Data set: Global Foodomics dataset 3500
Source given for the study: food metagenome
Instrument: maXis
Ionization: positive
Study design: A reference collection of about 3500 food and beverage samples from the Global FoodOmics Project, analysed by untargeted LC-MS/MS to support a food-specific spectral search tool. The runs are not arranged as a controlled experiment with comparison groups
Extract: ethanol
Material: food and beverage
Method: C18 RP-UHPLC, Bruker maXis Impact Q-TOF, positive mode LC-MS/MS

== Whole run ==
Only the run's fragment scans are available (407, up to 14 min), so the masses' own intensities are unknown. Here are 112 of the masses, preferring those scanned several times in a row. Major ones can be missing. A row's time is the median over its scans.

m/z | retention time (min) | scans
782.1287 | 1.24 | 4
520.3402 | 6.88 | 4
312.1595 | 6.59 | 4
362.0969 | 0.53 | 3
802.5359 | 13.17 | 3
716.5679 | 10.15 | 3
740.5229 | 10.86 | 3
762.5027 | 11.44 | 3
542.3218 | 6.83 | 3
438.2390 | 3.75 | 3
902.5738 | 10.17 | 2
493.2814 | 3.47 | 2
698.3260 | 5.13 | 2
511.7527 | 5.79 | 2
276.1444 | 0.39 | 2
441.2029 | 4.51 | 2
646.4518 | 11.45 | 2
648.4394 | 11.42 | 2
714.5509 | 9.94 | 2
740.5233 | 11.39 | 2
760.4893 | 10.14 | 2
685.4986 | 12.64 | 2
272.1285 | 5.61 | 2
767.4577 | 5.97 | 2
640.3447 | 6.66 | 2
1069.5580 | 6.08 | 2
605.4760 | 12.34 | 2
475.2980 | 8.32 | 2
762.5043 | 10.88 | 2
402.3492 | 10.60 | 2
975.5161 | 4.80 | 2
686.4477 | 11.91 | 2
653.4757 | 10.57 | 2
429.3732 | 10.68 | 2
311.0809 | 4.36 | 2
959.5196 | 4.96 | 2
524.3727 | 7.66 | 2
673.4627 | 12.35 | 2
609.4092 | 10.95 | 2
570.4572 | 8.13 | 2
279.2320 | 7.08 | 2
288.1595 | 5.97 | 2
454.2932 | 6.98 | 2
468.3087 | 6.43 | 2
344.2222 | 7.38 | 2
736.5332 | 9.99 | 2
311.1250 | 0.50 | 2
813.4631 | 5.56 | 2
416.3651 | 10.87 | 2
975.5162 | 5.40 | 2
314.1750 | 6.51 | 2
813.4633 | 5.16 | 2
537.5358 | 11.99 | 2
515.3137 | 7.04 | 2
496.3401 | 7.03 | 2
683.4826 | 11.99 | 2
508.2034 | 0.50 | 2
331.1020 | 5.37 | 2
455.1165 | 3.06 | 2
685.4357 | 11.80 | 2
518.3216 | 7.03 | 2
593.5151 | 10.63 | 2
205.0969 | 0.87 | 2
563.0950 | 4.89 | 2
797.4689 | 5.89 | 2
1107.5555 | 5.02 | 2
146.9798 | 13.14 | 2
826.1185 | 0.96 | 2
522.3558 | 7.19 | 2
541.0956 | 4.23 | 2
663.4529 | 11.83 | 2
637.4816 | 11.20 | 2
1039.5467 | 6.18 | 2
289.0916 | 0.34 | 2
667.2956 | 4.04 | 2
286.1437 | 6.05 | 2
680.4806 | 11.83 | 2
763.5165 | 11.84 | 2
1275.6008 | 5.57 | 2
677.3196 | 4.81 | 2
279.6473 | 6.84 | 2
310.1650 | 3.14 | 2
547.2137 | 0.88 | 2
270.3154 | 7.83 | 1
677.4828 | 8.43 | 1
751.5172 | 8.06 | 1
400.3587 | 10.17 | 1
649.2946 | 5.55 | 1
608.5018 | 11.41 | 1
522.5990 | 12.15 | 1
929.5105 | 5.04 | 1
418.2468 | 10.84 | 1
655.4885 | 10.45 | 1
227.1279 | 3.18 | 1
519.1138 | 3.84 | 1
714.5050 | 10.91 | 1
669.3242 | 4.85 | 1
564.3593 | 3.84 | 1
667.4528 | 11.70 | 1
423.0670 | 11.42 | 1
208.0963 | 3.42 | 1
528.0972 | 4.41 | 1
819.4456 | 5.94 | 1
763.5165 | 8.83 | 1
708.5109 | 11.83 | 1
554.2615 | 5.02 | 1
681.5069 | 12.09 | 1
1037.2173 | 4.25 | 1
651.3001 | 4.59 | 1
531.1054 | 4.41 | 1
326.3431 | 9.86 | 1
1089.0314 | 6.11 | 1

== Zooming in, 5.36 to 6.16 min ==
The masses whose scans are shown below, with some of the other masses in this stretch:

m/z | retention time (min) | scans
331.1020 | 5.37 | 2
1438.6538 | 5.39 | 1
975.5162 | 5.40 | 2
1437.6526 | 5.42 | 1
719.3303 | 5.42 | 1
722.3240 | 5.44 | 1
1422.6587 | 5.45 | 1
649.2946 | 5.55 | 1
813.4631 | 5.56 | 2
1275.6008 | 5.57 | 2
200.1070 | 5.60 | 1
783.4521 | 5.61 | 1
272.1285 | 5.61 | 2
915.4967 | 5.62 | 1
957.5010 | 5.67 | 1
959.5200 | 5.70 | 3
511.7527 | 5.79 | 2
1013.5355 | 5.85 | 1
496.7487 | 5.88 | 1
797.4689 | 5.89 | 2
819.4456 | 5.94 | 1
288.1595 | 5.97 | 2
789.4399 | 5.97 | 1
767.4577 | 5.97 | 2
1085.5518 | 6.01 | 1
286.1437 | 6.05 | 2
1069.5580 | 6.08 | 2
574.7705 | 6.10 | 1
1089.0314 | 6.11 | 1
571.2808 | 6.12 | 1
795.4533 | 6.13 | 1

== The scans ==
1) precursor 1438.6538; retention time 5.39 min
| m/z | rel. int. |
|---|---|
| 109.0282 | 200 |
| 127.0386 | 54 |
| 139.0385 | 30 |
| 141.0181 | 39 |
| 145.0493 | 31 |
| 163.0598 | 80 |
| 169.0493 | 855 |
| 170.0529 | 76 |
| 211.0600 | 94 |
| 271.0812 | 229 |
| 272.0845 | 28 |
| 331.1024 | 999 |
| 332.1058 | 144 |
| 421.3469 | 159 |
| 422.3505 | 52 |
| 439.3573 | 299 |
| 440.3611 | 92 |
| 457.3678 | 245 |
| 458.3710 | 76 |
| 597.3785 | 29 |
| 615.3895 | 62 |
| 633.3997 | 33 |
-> Small ions: 169.0493 C8H9O4+, 163.0598 C6H11O5+, 127.0386 C6H7O3+, 109.0282 C6H5O2+. No confident formula. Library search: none.

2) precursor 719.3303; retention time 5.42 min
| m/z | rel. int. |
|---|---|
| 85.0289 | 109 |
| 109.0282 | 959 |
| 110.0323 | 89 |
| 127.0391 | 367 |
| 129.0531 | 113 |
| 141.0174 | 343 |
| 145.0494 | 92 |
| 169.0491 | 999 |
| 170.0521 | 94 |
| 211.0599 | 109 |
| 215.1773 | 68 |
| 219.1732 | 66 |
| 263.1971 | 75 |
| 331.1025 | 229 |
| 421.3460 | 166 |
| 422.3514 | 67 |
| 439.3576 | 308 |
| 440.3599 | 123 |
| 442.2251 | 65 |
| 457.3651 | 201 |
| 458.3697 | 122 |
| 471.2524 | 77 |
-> Small ions: 145.0494 C6H9O4+, 127.0391 C6H7O3+, 109.0282 C6H5O2+. No confident formula. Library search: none.

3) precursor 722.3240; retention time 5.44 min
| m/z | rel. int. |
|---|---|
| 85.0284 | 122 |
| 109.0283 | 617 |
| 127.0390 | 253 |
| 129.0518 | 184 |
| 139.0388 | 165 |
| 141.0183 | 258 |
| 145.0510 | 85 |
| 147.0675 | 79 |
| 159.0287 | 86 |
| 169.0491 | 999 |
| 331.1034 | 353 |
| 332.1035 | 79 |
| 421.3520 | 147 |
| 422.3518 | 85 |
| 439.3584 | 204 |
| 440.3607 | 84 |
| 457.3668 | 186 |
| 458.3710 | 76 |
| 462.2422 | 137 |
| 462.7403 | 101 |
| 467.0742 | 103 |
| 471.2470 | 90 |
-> Small ions: 159.0287 C6H7O5+, 145.0510 C7H5N4+, 141.0183 C6H5O4+, 139.0388 C7H7O3+, 127.0390 C6H7O3+, 109.0283 C6H5O2+, 85.0284 C4H5O2+. No confident formula. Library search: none.

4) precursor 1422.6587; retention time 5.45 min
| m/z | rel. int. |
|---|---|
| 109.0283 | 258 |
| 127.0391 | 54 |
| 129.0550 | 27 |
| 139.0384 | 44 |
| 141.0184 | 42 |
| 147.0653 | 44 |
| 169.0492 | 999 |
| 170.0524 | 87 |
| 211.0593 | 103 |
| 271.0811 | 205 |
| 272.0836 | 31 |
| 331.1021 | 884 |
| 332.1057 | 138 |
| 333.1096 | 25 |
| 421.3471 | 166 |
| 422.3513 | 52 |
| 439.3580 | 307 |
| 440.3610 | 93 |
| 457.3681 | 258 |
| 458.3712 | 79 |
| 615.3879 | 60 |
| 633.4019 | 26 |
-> Small ions: 169.0492 C8H9O4+, 127.0391 C6H7O3+, 109.0283 C6H5O2+. No confident formula. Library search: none.

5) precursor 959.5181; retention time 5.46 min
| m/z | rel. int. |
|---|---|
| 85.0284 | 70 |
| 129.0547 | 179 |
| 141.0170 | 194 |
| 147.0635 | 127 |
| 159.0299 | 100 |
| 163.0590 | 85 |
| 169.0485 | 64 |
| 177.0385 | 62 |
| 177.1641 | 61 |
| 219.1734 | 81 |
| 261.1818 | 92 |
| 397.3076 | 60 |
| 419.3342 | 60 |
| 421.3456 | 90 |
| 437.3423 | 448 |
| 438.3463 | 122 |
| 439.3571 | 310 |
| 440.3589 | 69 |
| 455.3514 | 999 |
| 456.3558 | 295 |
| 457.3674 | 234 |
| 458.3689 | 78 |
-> Tentatively CC1OC(OC2C(OC3C(OC4CCC5(C)C(CCC6(C)C5CC=C5C7CC(C)(CO)CC(O)C7(C)CCC56C)C4(C)CO)OC(C(=O)O)C(O)C3O)OC(CO)C(O)C2O)C(O)C(O)C1O or a related isomer (C48H78O19, [M+H]+). (p = 0.52).
Ranked candidates for C48H78O19 [M+H]+:
- CC1OC(OC2C(OC3C(OC4CCC5(C)C(CCC6(C)C5CC=C5C7CC(C)(CO)CC(O)C7(C)CCC56C)C4(C)CO)OC(C(=O)O)C(O)C3O)OC(CO)C(O)C2O)C(O)C(O)C1O: 0.15
- soyasaponin A3, CC1OC(OC2C(OC3C(OC4CCC5(C)C(CCC6(C)C5CC=C5C7CC(C)(C)C(O)C(O)C7(C)CCC56C)C4(C)CO)OC(C(=O)O)C(O)C3O)OC(CO)C(O)C2O)C(O)C(O)C1O: 0.12
- not listed: 0.73
Peak assignments:
- 457.3674 = C30H49O3+
- 455.3514 = C30H47O3+
- 439.3571 = C30H47O2+
- 437.3423 = C30H45O2+
- 421.3456 = C30H45O+
- 219.1734 = C15H23O+
- 177.1641 = C13H21+
- 177.0385 = C6H9O6+
- 169.0485 = C8H9O4+
- 163.0590 = C6H11O5+
- 129.0547 = C6H9O3+
- 85.0284 = C4H5O2+

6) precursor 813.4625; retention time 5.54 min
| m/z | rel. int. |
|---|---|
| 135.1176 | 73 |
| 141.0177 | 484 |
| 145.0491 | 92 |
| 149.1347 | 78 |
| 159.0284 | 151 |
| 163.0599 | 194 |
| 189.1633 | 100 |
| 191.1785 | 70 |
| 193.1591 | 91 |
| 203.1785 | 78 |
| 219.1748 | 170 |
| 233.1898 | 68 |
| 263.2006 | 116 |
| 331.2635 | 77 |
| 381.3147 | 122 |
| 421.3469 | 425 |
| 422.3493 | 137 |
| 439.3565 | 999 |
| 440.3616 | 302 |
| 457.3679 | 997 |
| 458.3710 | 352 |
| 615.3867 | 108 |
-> Tentatively Kudzusaponin SA1, CC1(C)CC2C3=CCC4C5(C)CCC(OC6OC(C(=O)O)C(O)C(O)C6OC6OC(CO)C(O)C(O)C6O)C(C)(CO)C5CCC4(C)C3(C)CCC2(C)C(O)C1O or a related isomer (C42H68O15, [M+H]+). (p = 0.52).
Ranked candidates for C42H68O15 [M+H]+:
- Kudzusaponin SA1, CC1(C)CC2C3=CCC4C5(C)CCC(OC6OC(C(=O)O)C(O)C(O)C6OC6OC(CO)C(O)C(O)C6O)C(C)(CO)C5CCC4(C)C3(C)CCC2(C)C(O)C1O: 0.35
- CC1(CO)CCC2(CO)C(O)CC3(C)C(=CCC4C5(C)CCC(OC6OC(C(=O)O)C(O)C(OC7OC(CO)C(O)C(O)C7O)C6O)C(C)(C)C5CCC43C)C2C1: 0.04
- CC1(CO)CC(O)C2(C)CCC3(C)C(=CCC4C5(C)CCC(OC6OC(C(=O)O)C(O)C(O)C6OC6OC(CO)C(O)C(O)C6O)C(C)(CO)C5CCC43C)C2C1: 0.04
- not listed: 0.57
Peak assignments:
- 615.3867 = C36H55O8+
- 457.3679 = C30H49O3+
- 439.3565 = C30H47O2+
- 421.3469 = C30H45O+
- 381.3147 = C27H41O+
- 331.2635 = C22H35O2+
- 263.2006 = C17H27O2+
- 233.1898 = C16H25O+
- 219.1748 = C15H23O+
- 203.1785 = C15H23+
- 193.1591 = C13H21O+
- 191.1785 = C14H23+
- 189.1633 = C14H21+
- 163.0599 = C6H11O5+
- 159.0284 = C6H7O5+
- 145.0491 = C6H9O4+
- 141.0177 = C6H5O4+
- 135.1176 = C10H15+

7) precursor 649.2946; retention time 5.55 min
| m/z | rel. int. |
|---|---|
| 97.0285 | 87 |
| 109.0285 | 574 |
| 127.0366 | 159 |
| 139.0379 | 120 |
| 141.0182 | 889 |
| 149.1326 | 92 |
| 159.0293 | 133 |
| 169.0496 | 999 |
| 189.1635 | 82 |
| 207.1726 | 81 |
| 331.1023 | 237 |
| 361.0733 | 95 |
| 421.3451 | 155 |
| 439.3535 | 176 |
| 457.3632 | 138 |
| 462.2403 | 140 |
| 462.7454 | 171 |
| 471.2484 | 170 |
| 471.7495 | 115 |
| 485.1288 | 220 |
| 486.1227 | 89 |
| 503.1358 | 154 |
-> Small ions: 169.0496 C8H9O4+, 149.1326 C11H17+, 141.0182 C6H5O4+, 109.0285 C6H5O2+, 97.0285 C5H5O2+. No confident formula. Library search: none.

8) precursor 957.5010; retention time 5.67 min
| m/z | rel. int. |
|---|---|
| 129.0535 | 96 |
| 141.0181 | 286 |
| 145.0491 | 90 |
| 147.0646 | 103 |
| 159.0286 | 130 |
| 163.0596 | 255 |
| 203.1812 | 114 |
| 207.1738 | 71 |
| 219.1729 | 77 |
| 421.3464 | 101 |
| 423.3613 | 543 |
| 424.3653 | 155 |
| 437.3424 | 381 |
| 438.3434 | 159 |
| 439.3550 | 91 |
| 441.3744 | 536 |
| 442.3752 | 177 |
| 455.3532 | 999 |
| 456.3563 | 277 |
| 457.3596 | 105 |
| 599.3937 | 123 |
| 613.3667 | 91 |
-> Small ions: 159.0286 C6H7O5+, 145.0491 C6H9O4+, 141.0181 C6H5O4+. No confident formula. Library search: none.

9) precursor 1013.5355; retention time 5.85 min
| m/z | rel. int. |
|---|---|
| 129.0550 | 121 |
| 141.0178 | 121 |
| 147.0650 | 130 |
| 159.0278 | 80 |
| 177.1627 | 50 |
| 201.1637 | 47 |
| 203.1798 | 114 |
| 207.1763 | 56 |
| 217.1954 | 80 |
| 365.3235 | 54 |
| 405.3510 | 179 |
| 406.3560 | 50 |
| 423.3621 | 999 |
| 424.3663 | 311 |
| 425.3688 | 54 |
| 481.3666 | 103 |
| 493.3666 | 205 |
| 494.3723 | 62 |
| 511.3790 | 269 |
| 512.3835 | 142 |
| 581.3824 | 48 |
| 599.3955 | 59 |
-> Ion C51H81O20+, likely [M+H]+ of C51H80O20; structure open. (p = 0.80).
Ranked candidates for C51H80O20 [M+H]+:
- CC1OC(OC2C(OC3C(OC4CCC5(C)C(CCC6(C)C5CC=C5C7CC(C)(C)CC(OC=CC(=O)O)C7(C)CCC56C)C4(C)CO)OC(C(=O)O)C(O)C3O)OC(CO)C(O)C2O)C(O)C(O)C1O: 0.45
- not listed: 0.55
Peak assignments:
- 581.3824 = C36H53O6+
- 512.3835 = C33H52O4+•
- 511.3790 = C33H51O4+
- 493.3666 = C33H49O3+
- 481.3666 = C32H49O3+
- 423.3621 = C30H47O+
- 405.3510 = C30H45+
- 217.1954 = C16H25+
- 203.1798 = C15H23+
- 201.1637 = C15H21+
- 177.1627 = C13H21+
- 159.0278 = C6H7O5+
- 147.0650 = C6H11O4+
- 141.0178 = C6H5O4+
- 129.0550 = C6H9O3+

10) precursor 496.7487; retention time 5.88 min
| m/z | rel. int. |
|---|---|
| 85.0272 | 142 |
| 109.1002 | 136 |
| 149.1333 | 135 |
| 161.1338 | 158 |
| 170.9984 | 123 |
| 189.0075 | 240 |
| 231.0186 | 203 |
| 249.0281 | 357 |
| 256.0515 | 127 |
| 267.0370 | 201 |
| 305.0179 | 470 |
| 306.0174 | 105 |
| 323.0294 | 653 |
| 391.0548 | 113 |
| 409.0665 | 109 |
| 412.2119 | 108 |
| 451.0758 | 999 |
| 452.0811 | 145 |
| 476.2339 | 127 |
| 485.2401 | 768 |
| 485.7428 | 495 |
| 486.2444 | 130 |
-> No confident formula. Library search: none.

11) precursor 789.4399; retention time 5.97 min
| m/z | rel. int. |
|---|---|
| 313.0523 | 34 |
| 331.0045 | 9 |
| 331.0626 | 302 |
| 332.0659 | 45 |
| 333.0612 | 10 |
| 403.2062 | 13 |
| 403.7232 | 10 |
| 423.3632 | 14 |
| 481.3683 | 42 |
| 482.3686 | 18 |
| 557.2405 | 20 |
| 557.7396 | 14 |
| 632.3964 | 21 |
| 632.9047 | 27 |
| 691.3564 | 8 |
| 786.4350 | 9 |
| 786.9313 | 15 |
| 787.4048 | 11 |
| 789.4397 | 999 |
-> [M+Na]+ of C41H66O13; probably Soyasaponin IV, CC1(C)CC(O)C2(C)CCC3(C)C(=CCC4C5(C)CCC(OC6OC(C(=O)O)C(O)C(O)C6OC6OCC(O)C(O)C6O)C(C)(CO)C5CCC43C)C2C1 or a near isomer. (p = 0.77).
Ranked candidates for C41H66O13 [M+Na]+:
- Soyasaponin IV, CC1(C)CC(O)C2(C)CCC3(C)C(=CCC4C5(C)CCC(OC6OC(C(=O)O)C(O)C(O)C6OC6OCC(O)C(O)C6O)C(C)(CO)C5CCC43C)C2C1: 0.22
- not listed: 0.78
Peak assignments:
- 789.4397 = C41H66NaO13+ precursor
- 481.3683 = C32H49O3+
- 403.2062 = C30H27O+
- 331.0626 = C11H16NaO10+
- 313.0523 = C11H14NaO9+

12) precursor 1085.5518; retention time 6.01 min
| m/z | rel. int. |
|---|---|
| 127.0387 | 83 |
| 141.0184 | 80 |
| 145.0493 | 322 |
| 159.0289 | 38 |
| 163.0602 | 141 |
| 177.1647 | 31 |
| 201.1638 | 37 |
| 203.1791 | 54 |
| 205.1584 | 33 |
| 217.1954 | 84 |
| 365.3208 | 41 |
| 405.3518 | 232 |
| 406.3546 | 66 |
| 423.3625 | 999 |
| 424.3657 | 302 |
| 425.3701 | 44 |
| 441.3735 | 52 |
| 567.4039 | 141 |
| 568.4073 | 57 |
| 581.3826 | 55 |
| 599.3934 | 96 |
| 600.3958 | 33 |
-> [M+H]+ of C54H84O22; probably CC1=C(O)C(=O)CC(OC2CC(C)(C)CC3C4=CCC5C6(C)CCC(OC7OC(C(=O)O)C(O)C(O)C7OC7OC(CO)C(O)C(O)C7OC7OC(CO)C(O)C(O)C7O)C(C)(CO)C6CCC5(C)C4(C)CCC23C)O1 or a near isomer. (p = 0.70).
Peak assignments:
- 599.3934 = C36H55O7+
- 441.3735 = C30H49O2+
- 423.3625 = C30H47O+
- 405.3518 = C30H45+
- 365.3208 = C27H41+
- 217.1954 = C16H25+
- 203.1791 = C15H23+
- 163.0602 = C6H11O5+
- 145.0493 = C6H9O4+
- 141.0184 = C6H5O4+
- 127.0387 = C6H7O3+

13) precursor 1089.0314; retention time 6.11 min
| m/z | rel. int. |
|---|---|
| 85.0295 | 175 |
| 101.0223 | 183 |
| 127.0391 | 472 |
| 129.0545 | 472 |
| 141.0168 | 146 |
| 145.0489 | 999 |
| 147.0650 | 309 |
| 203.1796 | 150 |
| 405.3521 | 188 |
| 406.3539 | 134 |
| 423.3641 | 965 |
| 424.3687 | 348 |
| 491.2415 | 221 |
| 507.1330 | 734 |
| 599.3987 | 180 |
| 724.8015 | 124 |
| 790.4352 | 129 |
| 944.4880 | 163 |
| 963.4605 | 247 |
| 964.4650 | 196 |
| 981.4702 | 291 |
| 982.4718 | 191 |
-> Small ions: 147.0650 C6H11O4+, 129.0545 C6H9O3+, 127.0391 C6H7O3+. No confident formula. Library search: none.

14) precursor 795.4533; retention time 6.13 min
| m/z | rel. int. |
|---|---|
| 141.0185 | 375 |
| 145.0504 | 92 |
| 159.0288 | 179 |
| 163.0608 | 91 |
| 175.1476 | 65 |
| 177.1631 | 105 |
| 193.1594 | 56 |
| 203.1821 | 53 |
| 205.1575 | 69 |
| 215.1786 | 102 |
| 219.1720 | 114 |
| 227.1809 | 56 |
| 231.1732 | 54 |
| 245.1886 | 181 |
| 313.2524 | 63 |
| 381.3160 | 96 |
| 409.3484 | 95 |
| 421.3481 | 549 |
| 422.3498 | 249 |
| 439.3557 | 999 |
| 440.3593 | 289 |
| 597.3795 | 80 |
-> [M+H]+ of C42H66O14; probably CC1(C)CC(=O)C2(C)CCC3(C)C(=CCC4C5(C)CCC(OC6OC(C(=O)O)C(O)C(O)C6OC6OC(CO)C(O)C(O)C6O)C(C)(CO)C5CCC43C)C2C1 or a near isomer. (p = 0.86).
Peak assignments:
- 597.3795 = C36H53O7+
- 439.3557 = C30H47O2+
- 313.2524 = C22H33O+
- 231.1732 = C16H23O+
- 215.1786 = C16H23+
- 205.1575 = C14H21O+
- 177.1631 = C13H21+
- 175.1476 = C13H19+
- 163.0608 = C6H11O5+
- 159.0288 = C6H7O5+
- 141.0185 = C6H5O4+

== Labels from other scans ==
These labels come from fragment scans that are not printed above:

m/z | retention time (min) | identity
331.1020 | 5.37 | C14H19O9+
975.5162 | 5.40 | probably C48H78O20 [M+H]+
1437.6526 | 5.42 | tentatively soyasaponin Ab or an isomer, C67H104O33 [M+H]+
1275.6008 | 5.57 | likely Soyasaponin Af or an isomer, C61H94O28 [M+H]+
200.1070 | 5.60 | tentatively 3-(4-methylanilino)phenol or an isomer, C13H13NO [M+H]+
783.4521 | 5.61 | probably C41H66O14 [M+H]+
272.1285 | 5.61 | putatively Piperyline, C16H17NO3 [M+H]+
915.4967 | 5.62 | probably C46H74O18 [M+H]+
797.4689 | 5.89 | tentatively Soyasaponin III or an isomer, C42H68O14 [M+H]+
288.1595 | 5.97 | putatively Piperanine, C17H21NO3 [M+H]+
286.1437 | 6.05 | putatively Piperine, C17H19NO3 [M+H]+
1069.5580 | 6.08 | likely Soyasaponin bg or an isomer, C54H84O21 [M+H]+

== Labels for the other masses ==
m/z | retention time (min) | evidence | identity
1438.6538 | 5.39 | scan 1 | unlabelled
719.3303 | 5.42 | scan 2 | unlabelled
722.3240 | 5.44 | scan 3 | unlabelled
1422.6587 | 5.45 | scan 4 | unlabelled
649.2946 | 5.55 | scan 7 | unlabelled
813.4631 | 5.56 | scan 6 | tentatively Kudzusaponin SA1 or an isomer, C42H68O15 [M+H]+
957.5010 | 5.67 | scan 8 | unlabelled
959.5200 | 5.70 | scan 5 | tentatively CC1OC(OC2C(OC3C(OC4CCC5(C)C(CCC6(C)C5CC=C5C7CC(C)(CO)CC(O)C7(C)CCC56C)C4(C)CO)OC(C(=O)O)C(O)C3O)OC(CO)C(O)C2O)C(O)C(O)C1O or an isomer, C48H78O19 [M+H]+
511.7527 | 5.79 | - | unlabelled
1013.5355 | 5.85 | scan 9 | probably C51H80O20 [M+H]+
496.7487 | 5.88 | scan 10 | unlabelled
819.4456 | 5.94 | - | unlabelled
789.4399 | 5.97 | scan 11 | likely Soyasaponin IV or an isomer, C41H66O13 [M+Na]+
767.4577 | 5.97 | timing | probably [M+H]+ of the molecule that gives 789.4399 (likely Soyasaponin IV or an isomer)
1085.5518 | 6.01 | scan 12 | likely CC1=C(O)C(=O)CC(OC2CC(C)(C)CC3C4=CCC5C6(C)CCC(OC7OC(C(=O)O)C(O)C(O)C7OC7OC(CO)C(O)C(O)C7OC7OC(CO)C(O)C(O)C7O)C(C)(CO)C6CCC5(C)C4(C)CCC23C)O1 or an isomer, C54H84O22 [M+H]+
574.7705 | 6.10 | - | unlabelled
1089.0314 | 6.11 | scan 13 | unlabelled
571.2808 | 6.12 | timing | probably [2M+H]+ of the molecule that gives 286.1437 (putatively Piperine)
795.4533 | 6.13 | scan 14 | likely CC1(C)CC(=O)C2(C)CCC3(C)C(=CCC4C5(C)CCC(OC6OC(C(=O)O)C(O)C(O)C6OC6OC(CO)C(O)C(O)C6O)C(C)(CO)C5CCC43C)C2C1 or an isomer, C42H66O14 [M+H]+

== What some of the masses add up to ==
- At 5.97 min, 2 masses probably come from one molecule, likely Soyasaponin IV or an isomer (C41H66O13): 789.4399 [M+Na]+ and 767.4577 [M+H]+.
- At 6.05 min, 2 masses probably come from one molecule, putatively Piperine (C17H19NO3): 286.1437 [M+H]+ and 571.2808 [2M+H]+.